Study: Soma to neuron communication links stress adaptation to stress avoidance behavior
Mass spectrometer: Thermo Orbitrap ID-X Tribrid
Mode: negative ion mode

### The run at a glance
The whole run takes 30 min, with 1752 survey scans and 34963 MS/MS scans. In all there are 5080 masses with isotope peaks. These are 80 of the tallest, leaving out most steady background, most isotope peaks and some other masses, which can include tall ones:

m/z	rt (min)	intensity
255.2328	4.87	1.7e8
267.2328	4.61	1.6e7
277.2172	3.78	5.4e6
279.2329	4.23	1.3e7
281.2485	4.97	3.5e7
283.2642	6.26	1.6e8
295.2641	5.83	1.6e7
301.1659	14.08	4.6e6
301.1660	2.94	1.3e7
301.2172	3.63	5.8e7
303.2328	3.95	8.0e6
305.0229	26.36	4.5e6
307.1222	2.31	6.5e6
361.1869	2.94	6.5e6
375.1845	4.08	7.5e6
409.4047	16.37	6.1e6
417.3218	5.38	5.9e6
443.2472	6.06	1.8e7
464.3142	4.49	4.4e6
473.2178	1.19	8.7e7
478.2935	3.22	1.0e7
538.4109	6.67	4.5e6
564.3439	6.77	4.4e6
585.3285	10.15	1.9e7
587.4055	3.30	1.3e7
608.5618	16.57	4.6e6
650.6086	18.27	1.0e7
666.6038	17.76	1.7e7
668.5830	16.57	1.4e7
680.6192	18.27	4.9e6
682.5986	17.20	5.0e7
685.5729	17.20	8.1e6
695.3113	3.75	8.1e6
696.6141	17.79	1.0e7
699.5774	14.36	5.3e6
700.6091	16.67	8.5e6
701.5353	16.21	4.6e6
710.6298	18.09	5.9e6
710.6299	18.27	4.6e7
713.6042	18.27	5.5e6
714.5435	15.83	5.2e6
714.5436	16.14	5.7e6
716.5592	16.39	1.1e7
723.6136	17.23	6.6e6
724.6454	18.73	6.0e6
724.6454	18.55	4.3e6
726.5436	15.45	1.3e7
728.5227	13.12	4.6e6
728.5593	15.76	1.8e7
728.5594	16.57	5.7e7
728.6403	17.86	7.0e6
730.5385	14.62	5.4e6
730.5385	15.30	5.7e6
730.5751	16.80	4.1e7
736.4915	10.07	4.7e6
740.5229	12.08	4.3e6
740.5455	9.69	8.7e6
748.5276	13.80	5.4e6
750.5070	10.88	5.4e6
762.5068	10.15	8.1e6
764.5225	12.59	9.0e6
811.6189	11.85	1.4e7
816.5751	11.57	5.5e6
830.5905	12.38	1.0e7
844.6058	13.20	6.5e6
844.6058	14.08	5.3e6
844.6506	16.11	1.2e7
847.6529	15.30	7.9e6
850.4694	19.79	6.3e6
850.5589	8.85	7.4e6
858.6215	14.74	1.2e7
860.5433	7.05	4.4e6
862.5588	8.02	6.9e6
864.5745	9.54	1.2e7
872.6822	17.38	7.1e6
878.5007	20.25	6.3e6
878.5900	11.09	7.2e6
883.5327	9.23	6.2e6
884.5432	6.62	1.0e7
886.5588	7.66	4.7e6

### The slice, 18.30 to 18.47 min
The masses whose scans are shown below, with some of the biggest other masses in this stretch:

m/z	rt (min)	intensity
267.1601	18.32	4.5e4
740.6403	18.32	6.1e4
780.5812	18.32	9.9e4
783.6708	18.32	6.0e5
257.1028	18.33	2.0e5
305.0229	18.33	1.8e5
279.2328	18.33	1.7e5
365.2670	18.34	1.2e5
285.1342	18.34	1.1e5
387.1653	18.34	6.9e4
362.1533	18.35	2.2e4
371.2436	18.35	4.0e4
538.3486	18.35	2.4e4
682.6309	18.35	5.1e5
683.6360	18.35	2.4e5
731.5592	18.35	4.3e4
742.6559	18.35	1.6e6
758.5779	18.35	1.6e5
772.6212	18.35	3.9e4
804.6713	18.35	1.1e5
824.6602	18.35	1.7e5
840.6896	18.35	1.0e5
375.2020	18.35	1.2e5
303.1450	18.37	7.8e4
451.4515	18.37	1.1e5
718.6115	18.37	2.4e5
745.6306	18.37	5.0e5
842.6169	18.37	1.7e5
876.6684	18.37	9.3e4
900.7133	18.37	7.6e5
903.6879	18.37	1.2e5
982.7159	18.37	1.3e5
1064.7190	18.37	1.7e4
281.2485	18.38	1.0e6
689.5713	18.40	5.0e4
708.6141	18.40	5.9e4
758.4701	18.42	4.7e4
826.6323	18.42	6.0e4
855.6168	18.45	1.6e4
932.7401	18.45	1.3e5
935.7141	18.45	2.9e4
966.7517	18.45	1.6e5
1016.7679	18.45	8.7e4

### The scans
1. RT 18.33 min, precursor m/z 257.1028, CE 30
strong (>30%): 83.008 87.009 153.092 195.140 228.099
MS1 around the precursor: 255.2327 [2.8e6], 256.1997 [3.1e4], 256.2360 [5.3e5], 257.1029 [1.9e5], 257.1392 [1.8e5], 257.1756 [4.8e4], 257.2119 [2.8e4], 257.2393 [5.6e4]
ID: Ion formula C12H17O6-; adduct and structure open. This scan alone may not settle the call. The spectrum may be mixed.

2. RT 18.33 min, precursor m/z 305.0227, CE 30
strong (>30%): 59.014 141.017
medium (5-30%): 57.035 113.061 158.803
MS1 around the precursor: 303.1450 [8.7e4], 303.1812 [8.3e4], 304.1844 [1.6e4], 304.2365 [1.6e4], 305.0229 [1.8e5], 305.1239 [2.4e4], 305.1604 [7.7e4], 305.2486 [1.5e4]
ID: Probably not a sample metabolite as such: salt cluster ion, C8H12O8Na3-.

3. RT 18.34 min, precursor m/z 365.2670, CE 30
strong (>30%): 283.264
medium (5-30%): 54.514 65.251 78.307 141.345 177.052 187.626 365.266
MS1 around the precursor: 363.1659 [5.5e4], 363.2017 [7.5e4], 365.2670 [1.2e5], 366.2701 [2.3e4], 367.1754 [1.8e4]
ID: Tentative composition C20H38NaO4-. This ion alone may not settle the call.
Fragment ions: 365.266 precursor; 283.264 C18H35O2- (C2H3NaO2 lost)

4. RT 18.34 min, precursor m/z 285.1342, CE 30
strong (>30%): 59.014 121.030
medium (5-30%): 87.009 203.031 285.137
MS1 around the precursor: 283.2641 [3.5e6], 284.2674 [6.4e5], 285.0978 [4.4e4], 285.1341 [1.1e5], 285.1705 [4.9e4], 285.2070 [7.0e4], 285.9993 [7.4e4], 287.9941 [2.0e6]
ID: Tentative composition C14H21O6-. The spectrum may be mixed.
Fragment ions: 285.137 precursor; 121.030 C7H5O2-; 87.009 C3H3O3-; 59.014 C2H3O2-

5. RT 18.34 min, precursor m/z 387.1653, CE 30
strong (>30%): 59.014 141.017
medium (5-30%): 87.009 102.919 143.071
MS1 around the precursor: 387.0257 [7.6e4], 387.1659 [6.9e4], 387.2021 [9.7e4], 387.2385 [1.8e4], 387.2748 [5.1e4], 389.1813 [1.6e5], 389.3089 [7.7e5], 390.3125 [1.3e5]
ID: Ion formula C18H27O9-; adduct and structure open. This scan alone may not settle the call. Some main peaks are unassigned, so the spectrum may be mixed. The spectrum may be mixed.

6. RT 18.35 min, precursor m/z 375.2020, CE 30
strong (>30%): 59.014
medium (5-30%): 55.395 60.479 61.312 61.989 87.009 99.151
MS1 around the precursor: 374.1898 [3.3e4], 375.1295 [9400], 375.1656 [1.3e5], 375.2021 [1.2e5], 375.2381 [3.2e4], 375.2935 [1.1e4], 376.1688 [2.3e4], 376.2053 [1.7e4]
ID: Tentative composition C18H31O8-. The spectrum may be mixed.
Fragment ions: 87.009 C3H3O3-; 59.014 C2H3O2-

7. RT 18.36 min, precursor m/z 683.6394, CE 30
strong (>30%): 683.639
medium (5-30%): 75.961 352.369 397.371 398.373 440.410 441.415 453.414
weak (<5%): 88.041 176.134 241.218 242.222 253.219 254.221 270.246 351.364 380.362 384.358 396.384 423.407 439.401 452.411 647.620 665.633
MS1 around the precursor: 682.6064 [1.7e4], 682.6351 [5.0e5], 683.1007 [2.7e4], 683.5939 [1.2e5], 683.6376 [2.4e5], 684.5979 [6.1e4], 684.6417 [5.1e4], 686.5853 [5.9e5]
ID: Tentative composition C42H84NO5-. What was isolated is the M+1 isotope of that ion.

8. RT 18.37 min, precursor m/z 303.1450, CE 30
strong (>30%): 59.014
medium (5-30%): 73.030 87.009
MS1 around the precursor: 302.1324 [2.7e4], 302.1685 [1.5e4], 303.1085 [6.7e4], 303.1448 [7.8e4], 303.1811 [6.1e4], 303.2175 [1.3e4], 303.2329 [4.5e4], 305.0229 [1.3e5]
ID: Tentative composition C14H23O7-. The spectrum may be mixed.
Fragment ions: 87.009 C3H3O3-; 73.030 C3H5O2-; 59.014 C2H3O2-

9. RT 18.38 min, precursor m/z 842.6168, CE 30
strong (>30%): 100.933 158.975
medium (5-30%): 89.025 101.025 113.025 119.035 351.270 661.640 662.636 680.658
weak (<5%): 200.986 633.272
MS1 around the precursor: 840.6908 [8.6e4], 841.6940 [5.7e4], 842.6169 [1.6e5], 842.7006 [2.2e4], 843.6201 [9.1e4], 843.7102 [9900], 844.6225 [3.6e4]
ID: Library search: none. Formula: undetermined.

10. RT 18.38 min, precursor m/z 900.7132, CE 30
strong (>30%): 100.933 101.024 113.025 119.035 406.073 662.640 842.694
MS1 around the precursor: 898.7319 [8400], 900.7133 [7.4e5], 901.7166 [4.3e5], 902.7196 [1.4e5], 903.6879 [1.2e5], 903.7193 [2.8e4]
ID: Tentative composition C51H98NO11-.

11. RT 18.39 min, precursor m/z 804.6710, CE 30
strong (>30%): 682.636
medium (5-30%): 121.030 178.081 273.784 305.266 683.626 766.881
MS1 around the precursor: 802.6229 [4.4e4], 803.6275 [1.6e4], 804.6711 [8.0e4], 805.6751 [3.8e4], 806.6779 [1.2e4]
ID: Tentative composition C49H90NO7-. This scan alone may not settle the call.
Fragment ions: 682.636 C42H84NO5-; 121.030 C7H5O2-

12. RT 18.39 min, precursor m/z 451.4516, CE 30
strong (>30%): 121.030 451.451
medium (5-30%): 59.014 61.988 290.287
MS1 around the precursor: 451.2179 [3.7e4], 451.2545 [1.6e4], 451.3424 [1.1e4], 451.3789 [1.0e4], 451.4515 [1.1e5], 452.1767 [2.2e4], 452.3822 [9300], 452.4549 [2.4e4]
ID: Ion formula C30H59O2-; adduct and structure open. The spectrum may be mixed.

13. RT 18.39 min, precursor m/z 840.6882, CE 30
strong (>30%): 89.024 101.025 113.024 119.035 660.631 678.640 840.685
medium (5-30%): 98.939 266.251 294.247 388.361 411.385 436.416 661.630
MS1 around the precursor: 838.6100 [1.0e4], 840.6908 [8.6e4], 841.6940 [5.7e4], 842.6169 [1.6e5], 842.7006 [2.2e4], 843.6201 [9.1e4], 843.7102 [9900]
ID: Elutes with scan 10, and the two masses fit one molecule, C49H95NO9, as [M+CH3COO]- there and [M-H]- here. Going by this scan only: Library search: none. Formula: undetermined.

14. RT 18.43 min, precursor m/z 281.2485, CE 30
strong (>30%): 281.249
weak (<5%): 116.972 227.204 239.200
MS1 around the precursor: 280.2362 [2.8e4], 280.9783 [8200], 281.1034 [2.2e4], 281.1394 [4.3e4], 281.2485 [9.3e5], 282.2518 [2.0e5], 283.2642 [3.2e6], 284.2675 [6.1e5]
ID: Tentative composition C18H33O2-. This scan alone may not settle the call.

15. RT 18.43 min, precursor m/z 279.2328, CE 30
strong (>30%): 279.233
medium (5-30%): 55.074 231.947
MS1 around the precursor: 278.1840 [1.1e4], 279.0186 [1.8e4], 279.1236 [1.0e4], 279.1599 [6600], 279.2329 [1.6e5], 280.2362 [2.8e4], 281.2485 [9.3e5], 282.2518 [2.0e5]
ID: Tentative composition C18H31O2-. Possibly formed in the source.

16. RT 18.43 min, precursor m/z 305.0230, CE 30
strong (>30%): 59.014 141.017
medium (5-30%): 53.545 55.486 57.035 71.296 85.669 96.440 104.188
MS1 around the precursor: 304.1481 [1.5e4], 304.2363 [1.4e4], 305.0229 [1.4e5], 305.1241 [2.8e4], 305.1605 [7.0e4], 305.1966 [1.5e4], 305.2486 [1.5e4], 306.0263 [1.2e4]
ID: Probably not a sample metabolite as such: salt cluster ion, C8H12O8Na3-. The spectrum may be mixed.

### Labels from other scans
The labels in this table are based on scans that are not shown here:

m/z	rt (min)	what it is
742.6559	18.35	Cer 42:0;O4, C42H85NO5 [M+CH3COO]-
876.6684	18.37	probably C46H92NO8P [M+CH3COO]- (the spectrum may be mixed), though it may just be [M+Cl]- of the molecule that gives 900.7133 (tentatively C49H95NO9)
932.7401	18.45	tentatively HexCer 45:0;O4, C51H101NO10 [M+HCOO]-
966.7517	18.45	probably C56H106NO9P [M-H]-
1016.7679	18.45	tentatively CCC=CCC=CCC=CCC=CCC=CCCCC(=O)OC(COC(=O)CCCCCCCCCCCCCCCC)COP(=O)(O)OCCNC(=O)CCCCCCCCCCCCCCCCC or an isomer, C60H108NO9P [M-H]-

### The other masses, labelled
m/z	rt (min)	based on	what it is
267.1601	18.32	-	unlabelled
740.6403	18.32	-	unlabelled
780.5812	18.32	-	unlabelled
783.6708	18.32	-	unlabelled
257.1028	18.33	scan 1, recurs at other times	probably C12H17O6- (the spectrum may be mixed) (perhaps background, or a peak's tail)
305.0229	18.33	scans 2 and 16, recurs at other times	probably a salt cluster ion (perhaps background, or a peak's tail)
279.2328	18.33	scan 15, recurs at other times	tentatively C18H31O2- (perhaps background, or a peak's tail)
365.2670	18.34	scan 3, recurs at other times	tentatively C20H38NaO4- (perhaps background, or a peak's tail)
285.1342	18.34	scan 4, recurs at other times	tentatively C14H21O6- (the spectrum may be mixed) (perhaps background, or a peak's tail)
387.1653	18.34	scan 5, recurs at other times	probably C18H27O9- (the spectrum may be mixed) (perhaps background, or a peak's tail)
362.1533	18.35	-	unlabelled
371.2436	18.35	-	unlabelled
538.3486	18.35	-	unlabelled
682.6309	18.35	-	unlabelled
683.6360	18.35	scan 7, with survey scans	probably an isotope peak of 682.6309
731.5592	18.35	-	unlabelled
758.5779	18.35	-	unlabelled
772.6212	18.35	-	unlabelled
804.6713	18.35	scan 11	tentatively C49H90NO7-
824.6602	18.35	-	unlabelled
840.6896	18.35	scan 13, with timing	probably [M-H]- of the molecule that gives 900.7133 (tentatively C49H95NO9)
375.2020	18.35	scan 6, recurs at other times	tentatively C18H31O8- (the spectrum may be mixed) (perhaps background, or a peak's tail)
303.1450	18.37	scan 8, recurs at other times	tentatively C14H23O7- (the spectrum may be mixed) (perhaps background, or a peak's tail)
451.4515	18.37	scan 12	probably C30H59O2- (the spectrum may be mixed)
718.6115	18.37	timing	probably [M+Cl]- of the molecule that gives 742.6559 (Cer 42:0;O4)
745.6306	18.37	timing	probably [M+NO3]- of the molecule that gives 742.6559 (Cer 42:0;O4)
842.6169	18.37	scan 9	unlabelled
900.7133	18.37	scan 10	tentatively C51H98NO11-, which with 840.6896 and 903.6879 fits [M+CH3COO]- of C49H95NO9
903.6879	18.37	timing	probably [M+NO3]- of the molecule that gives 900.7133 (tentatively C49H95NO9)
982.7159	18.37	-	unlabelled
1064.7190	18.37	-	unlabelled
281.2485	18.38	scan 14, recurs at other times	tentatively C18H33O2- (perhaps background, or a peak's tail)
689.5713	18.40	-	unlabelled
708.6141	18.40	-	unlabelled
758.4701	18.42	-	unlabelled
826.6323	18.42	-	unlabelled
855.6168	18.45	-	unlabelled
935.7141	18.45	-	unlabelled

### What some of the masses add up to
- At 18.35 min, 3 masses probably come from one molecule, Cer 42:0;O4 (C42H85NO5): 742.6559 [M+CH3COO]-, 718.6115 [M+Cl]- and 745.6306 [M+NO3]-.
- At 18.37 min, 3 masses probably come from one molecule, C49H95NO9: 900.7133 [M+CH3COO]-, 840.6896 [M-H]- and 903.6879 [M+NO3]-.